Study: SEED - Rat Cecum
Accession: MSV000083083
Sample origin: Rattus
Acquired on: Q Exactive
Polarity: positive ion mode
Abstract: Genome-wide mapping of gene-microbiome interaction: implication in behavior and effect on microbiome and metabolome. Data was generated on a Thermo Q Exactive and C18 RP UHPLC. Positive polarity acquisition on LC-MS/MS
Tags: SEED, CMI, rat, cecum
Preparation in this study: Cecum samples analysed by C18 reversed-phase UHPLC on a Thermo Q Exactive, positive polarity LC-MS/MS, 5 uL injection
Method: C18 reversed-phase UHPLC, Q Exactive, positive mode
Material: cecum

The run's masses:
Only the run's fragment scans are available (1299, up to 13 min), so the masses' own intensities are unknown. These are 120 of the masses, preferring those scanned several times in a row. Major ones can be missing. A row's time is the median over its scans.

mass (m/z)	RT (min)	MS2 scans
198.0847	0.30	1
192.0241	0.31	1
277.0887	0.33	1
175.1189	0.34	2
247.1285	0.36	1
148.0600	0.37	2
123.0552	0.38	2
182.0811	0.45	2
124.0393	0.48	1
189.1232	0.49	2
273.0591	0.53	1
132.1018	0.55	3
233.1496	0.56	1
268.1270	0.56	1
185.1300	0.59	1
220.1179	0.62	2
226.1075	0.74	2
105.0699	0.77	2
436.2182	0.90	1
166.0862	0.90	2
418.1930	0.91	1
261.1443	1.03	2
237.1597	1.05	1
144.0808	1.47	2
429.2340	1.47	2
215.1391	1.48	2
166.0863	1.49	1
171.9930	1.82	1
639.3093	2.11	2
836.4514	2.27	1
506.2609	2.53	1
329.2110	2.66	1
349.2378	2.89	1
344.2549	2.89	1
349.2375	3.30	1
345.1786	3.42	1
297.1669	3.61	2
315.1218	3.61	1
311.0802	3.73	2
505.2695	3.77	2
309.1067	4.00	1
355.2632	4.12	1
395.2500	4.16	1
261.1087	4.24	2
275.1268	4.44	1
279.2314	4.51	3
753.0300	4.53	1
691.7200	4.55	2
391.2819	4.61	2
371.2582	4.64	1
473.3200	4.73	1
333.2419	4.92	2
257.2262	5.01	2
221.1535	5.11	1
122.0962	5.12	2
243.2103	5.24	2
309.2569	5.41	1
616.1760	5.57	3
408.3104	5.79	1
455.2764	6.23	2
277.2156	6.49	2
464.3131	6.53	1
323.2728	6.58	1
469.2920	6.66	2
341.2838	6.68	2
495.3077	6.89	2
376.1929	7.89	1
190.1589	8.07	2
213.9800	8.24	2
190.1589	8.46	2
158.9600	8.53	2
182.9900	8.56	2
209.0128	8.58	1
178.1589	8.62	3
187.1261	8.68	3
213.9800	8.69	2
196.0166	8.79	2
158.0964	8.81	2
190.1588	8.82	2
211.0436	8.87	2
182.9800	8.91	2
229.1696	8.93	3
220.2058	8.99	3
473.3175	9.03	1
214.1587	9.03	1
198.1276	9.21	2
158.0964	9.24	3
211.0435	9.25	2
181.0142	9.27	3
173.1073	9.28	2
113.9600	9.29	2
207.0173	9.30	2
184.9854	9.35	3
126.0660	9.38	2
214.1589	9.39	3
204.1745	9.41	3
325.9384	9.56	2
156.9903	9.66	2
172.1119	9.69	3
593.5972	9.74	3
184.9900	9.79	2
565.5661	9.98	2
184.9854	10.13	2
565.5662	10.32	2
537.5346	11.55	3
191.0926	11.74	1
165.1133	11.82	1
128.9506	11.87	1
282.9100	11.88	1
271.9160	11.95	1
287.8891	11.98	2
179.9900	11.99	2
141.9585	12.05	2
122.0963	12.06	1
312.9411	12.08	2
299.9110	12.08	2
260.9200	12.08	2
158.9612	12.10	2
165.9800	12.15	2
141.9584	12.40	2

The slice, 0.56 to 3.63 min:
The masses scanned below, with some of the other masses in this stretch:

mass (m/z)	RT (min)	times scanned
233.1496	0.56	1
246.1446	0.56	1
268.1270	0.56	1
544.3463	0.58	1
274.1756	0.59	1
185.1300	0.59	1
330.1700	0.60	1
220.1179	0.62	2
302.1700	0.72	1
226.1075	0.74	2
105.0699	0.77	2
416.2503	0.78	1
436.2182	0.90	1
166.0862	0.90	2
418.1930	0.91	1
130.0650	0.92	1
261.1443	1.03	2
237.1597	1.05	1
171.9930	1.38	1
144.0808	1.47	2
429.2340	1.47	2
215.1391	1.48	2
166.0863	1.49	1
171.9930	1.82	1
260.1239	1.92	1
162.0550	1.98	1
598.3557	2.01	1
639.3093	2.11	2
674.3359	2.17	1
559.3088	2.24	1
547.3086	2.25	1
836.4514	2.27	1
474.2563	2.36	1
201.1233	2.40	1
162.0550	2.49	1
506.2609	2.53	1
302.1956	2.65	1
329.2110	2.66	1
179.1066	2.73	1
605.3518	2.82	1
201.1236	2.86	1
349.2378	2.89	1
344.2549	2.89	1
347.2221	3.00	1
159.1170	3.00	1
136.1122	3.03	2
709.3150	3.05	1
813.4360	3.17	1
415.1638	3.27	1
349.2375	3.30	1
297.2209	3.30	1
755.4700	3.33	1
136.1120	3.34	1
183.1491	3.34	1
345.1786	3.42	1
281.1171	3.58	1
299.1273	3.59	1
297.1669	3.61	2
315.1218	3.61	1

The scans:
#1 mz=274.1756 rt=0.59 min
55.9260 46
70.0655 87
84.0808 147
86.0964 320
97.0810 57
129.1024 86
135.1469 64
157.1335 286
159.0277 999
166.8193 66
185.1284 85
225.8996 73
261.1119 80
Ion formula probably C12H24N3O4+. Another ion of the same compound would help confirm this.

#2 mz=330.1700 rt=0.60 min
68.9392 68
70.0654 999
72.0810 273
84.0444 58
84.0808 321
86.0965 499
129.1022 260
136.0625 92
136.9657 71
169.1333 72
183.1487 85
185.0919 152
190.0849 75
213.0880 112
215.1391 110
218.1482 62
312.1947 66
Low-mass fragments fit 169.1333 C9H17N2O+, 129.1022 C6H13N2O+, 86.0965 C5H12N+, 84.0808 C5H10N+, 84.0444 C4H6NO+, 72.0810 C4H10N+, 70.0654 C4H8N+.

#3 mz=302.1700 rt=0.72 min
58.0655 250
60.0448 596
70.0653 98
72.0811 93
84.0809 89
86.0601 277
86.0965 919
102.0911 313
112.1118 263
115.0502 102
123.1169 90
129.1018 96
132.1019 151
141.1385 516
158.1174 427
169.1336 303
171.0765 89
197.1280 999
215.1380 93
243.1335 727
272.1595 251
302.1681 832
Losses from the precursor: CH2O to 272.1595. Low-mass fragments fit 171.0765 C7H11N2O3+, 169.1336 C9H17N2O+, 158.1174 C8H16NO2+, 141.1385 C8H17N2+, 132.1019 C6H14NO2+, 129.1018 C6H13N2O+, 123.1169 C9H15+, 115.0502 C4H7N2O2+, 112.1118 C7H14N+, 102.0911 C5H12NO+, 86.0965 C5H12N+, 86.0601 C4H8NO+, 84.0809 C5H10N+, 72.0811 C4H10N+, 70.0653 C4H8N+, 60.0448 C2H6NO+, 58.0655 C3H8N+. Candidate ion formulas, none certain: C13H24N3O5+ 0.14.

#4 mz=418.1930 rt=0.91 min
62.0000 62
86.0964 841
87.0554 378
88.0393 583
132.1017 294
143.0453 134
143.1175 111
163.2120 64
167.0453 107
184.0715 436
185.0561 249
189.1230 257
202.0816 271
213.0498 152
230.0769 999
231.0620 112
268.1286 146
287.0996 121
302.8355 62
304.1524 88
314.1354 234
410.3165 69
Low-mass fragments fit 143.1175 C7H15N2O+, 143.0453 C5H7N2O3+, 132.1017 C6H14NO2+, 88.0393 C3H6NO2+, 87.0554 C3H7N2O+, 86.0964 C5H12N+.

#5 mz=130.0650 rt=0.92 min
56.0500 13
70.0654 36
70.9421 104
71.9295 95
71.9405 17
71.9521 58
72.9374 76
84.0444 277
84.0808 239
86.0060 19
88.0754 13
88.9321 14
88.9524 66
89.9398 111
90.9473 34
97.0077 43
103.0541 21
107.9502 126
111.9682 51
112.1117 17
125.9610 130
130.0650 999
Ion formula probably C9H8N+. This spectrum alone may not be enough to confirm it.

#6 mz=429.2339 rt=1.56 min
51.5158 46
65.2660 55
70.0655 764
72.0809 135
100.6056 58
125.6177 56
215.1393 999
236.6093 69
Ion C19H33N4O7+, likely [M+H]+ of C19H32N4O7; structure open. Class: Polypeptides.
Fragment ions: 70.0655 = C4H8N+; 72.0809 = C4H10N+; 215.1393 = C10H19N2O3+
Chance of each structure for C19H32N4O7 [M+H]+: 0.22 CC(C)C(N)C(=O)NC(CC(=O)O)C(=O)N1CCCC1C(=O)NC(C(=O)O)C(C)C (in silico); 0.78 none of these

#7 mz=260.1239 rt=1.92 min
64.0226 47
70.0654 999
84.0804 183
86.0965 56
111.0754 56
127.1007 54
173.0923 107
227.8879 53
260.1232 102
Ion formula probably C10H18N3O5+. Another ion of the same compound would help confirm this.
Fragment ions: 70.0654 = C4H8N+; 84.0804 = C5H10N+; 86.0965 = C5H12N+; 173.0923 = C7H13N2O3+; 260.1232 = precursor

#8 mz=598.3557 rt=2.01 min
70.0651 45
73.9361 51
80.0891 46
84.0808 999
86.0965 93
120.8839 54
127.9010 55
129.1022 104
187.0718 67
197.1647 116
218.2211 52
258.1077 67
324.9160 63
Low-mass fragments fit 129.1022 C6H13N2O+, 86.0965 C5H12N+, 84.0808 C5H10N+.

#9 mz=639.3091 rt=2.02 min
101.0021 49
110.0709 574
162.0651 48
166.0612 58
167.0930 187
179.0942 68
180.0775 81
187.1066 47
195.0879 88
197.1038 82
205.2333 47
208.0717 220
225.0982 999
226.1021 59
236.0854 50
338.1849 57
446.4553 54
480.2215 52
Ion formula probably C27H43N8O10+.
Fragment ions: 110.0709 = C5H8N3+; 166.0612 = C7H8N3O2+; 167.0930 = C7H11N4O+; 180.0775 = C8H10N3O2+; 195.0879 = C8H11N4O2+; 197.1038 = C8H13N4O2+; 208.0717 = C9H10N3O3+; 225.0982 = C9H13N4O3+

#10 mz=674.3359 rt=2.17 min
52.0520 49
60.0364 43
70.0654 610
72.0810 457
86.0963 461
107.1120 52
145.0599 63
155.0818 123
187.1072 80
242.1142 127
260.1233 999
Low-mass fragments fit 155.0818 C7H11N2O2+, 86.0963 C5H12N+, 72.0810 C4H10N+, 70.0654 C4H8N+.

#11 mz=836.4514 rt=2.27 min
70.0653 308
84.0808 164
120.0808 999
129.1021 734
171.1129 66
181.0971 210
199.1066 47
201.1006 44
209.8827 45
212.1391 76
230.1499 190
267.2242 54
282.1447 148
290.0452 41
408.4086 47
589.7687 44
Low-mass fragments fit 171.1129 C8H15N2O2+, 129.1021 C6H13N2O+, 120.0808 C8H10N+, 84.0808 C5H10N+, 70.0653 C4H8N+.

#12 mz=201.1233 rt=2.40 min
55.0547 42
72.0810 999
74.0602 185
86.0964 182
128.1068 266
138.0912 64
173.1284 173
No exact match. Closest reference: ValylIsoleucine, CCC(C)C(NC(=O)C(N)C(C)C)C(=O)O ([M+H]+ 231.1703), shifted by -30.0470 (-C2H6). Likely C9H16N2O3, observed as [M+H]+. The scaffold is a hypothesis.
Fragment ions: 55.0547 = C4H7+; 72.0810 = C4H10N+; 74.0602 = C3H8NO+; 86.0964 = C5H12N+

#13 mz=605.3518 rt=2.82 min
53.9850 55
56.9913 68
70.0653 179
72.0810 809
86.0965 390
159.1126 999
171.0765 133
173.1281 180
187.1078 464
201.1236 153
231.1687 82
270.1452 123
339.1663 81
Ion C26H49N6O10+, likely [M+H]+ of C26H48N6O10; structure open.
Fragment ions: 70.0653 = C4H8N+; 72.0810 = C4H10N+; 86.0965 = C5H12N+; 159.1126 = C7H15N2O2+; 171.0765 = C7H11N2O3+; 173.1281 = C8H17N2O2+; 187.1078 = C8H15N2O3+; 201.1236 = C9H17N2O3+; 270.1452 = C12H20N3O4+; 339.1663 = C15H23N4O5+

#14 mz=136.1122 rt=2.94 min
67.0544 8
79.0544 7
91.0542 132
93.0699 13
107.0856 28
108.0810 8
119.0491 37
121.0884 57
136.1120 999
The ion is C9H14N+.
Fragment ions: 67.0544 = C5H7+; 79.0544 = C6H7+; 91.0542 = C7H7+; 93.0699 = C7H9+; 107.0856 = C8H11+; 108.0810 = C7H10N+; 121.0884 = C8H11N+•; 136.1120 = precursor

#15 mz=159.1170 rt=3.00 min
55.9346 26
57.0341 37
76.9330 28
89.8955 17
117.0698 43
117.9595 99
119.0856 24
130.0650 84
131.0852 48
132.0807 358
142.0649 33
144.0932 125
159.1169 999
The ion is C12H15+. May be an in-source fragment.

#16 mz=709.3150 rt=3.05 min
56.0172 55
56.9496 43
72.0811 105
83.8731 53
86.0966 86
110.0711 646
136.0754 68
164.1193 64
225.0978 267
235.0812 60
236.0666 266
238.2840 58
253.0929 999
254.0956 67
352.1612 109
Ion formula probably C33H46N6NaO10+. Another ion of the same compound would help confirm this.
Fragment ions: 72.0811 = C4H10N+; 86.0966 = C5H12N+; 110.0711 = C5H8N3+; 136.0754 = C8H10NO+; 225.0978 = C9H13N4O3+; 235.0812 = C9H15O7+; 236.0666 = C10H10N3O4+; 253.0929 = C10H13N4O4+

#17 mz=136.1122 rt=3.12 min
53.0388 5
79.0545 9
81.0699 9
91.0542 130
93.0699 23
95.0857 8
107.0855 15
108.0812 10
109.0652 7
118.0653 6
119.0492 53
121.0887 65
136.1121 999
The ion is C9H14N+.
Fragment ions: 53.0388 = C4H5+; 79.0545 = C6H7+; 81.0699 = C6H9+; 91.0542 = C7H7+; 93.0699 = C7H9+; 95.0857 = C7H11+; 107.0855 = C8H11+; 108.0812 = C7H10N+; 121.0887 = C8H11N+•; 136.1121 = precursor

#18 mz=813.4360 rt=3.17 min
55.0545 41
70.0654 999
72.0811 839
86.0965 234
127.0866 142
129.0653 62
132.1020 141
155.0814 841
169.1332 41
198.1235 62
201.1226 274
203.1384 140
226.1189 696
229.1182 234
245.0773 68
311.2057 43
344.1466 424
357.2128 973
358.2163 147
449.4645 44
Ion formula probably C36H61N8O13+.
Fragment ions: 55.0545 = C4H7+; 70.0654 = C4H8N+; 72.0811 = C4H10N+; 86.0965 = C5H12N+; 127.0866 = C6H11N2O+; 129.0653 = C5H9N2O2+; 132.1020 = C6H14NO2+; 155.0814 = C7H11N2O2+; 169.1332 = C9H17N2O+; 198.1235 = C9H16N3O2+; 201.1226 = C9H17N2O3+; 203.1384 = C9H19N2O3+; 226.1189 = C10H16N3O3+; 229.1182 = C10H17N2O4+; 311.2057 = C14H31O7+; 344.1466 = C15H18N7O3+

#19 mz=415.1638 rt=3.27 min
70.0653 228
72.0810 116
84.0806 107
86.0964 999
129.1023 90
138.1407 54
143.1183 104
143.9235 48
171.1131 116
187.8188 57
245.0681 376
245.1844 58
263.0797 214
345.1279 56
Candidate ion formulas, none certain: C20H24ClN6O2+ 0.59. The first would be C20H23ClN6O2 as [M+H]+. Under C20H24ClN6O2+: fragments: 263.0797 C11H12ClN6+, 171.1131 C8H15N2O2+, 143.1183 C7H15N2O+, 129.1023 C6H13N2O+, 86.0964 C5H12N+, 84.0806 C5H10N+, 72.0810 C4H10N+, 70.0653 C4H8N+.

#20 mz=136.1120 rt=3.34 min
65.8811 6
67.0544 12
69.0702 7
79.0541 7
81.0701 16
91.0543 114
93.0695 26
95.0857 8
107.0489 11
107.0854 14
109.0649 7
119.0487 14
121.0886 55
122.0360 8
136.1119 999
The ion is C9H14N+.
Fragment ions: 67.0544 = C5H7+; 69.0702 = C5H9+; 79.0541 = C6H7+; 81.0701 = C6H9+; 91.0543 = C7H7+; 93.0695 = C7H9+; 95.0857 = C7H11+; 107.0854 = C8H11+; 121.0886 = C8H11N+•; 136.1119 = precursor

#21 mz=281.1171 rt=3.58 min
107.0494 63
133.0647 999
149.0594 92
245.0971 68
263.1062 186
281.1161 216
The ion is C18H17O3+. Class: Furanoid lignans.
Fragment ions: 107.0494 = C7H7O+; 133.0647 = C9H9O+; 149.0594 = C9H9O2+; 263.1062 = C18H15O2+; 281.1161 = precursor

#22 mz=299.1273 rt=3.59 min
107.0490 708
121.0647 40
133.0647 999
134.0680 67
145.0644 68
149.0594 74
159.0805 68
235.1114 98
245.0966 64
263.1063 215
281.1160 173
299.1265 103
Level 2: Enterolactone | C18H18O4 | [M+H]+ | O=C1OCC(Cc2cccc(O)c2)C1Cc1cccc(O)c1. (Furanoid lignans).
Fragment ions: 107.0490 = C7H7O+ from *Cc1cccc(O)c1; 121.0647 = C8H9O+; 133.0647 = C9H9O+; 145.0644 = C10H9O+; 149.0594 = C9H9O2+; 159.0805 = C11H11O+; 235.1114 = C17H15O+; 245.0966 = C18H13O+; 263.1063 = C18H15O2+; 281.1160 = C18H17O3+; 299.1265 = precursor

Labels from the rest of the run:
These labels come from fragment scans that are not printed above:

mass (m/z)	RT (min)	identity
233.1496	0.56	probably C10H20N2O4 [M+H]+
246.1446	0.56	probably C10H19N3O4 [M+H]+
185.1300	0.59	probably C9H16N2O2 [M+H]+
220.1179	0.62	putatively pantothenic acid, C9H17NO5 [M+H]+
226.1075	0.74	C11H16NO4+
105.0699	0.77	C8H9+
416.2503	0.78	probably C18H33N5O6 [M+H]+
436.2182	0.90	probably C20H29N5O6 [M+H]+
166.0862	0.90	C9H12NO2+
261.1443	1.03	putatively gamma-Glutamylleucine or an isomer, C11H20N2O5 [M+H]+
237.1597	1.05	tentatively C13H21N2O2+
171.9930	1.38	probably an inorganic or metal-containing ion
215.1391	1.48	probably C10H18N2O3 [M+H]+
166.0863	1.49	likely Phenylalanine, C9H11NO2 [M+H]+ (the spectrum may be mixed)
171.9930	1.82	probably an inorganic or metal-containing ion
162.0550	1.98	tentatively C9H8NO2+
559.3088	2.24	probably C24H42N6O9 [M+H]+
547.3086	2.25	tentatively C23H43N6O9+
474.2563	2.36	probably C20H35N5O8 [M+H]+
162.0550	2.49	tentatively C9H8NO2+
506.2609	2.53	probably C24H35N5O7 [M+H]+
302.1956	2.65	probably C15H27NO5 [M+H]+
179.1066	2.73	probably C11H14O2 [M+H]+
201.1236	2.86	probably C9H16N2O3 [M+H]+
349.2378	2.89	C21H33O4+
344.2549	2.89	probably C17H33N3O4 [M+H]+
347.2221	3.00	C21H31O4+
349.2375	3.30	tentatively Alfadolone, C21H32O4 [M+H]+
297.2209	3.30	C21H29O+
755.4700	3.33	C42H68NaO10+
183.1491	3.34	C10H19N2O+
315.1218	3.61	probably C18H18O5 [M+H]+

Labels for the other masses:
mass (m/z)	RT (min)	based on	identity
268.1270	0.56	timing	probably [M+Na]+ of the molecule that gives 246.1446 (C10H19N3O4)
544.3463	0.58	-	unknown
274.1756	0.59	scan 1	tentatively C12H24N3O4+
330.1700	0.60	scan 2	unknown
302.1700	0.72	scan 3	unknown
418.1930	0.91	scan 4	unknown
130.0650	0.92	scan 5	tentatively C9H8N+
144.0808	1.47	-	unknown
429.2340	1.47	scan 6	probably C19H32N4O7 [M+H]+
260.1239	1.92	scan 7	tentatively C10H18N3O5+
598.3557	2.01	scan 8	unknown
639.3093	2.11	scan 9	tentatively C27H43N8O10+
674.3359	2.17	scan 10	unknown
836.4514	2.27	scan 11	unknown
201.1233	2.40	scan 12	probably C9H16N2O3 [M+H]+
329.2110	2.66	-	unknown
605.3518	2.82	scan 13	probably C26H48N6O10 [M+H]+
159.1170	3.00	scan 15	probably C12H15+
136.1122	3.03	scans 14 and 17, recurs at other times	C9H14N+ (perhaps background, or a peak's tail)
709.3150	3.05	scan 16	tentatively C33H46N6NaO10+
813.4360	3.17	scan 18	tentatively C36H61N8O13+
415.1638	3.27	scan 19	unknown
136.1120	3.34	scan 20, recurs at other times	C9H14N+ (perhaps background, or a peak's tail)
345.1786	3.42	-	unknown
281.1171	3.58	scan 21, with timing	probably [M+H-H2O]+ of the molecule that gives 299.1273 (putatively Enterolactone)
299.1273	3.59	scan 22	putatively Enterolactone, C18H18O4 [M+H]+
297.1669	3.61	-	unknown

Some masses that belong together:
- At 0.56 min, 2 masses probably come from one molecule, C10H19N3O4: 246.1446 [M+H]+ and 268.1270 [M+Na]+.
- At 3.59 min, 2 masses probably come from one molecule, putatively Enterolactone (C18H18O4): 299.1273 [M+H]+ and 281.1171 [M+H-H2O]+.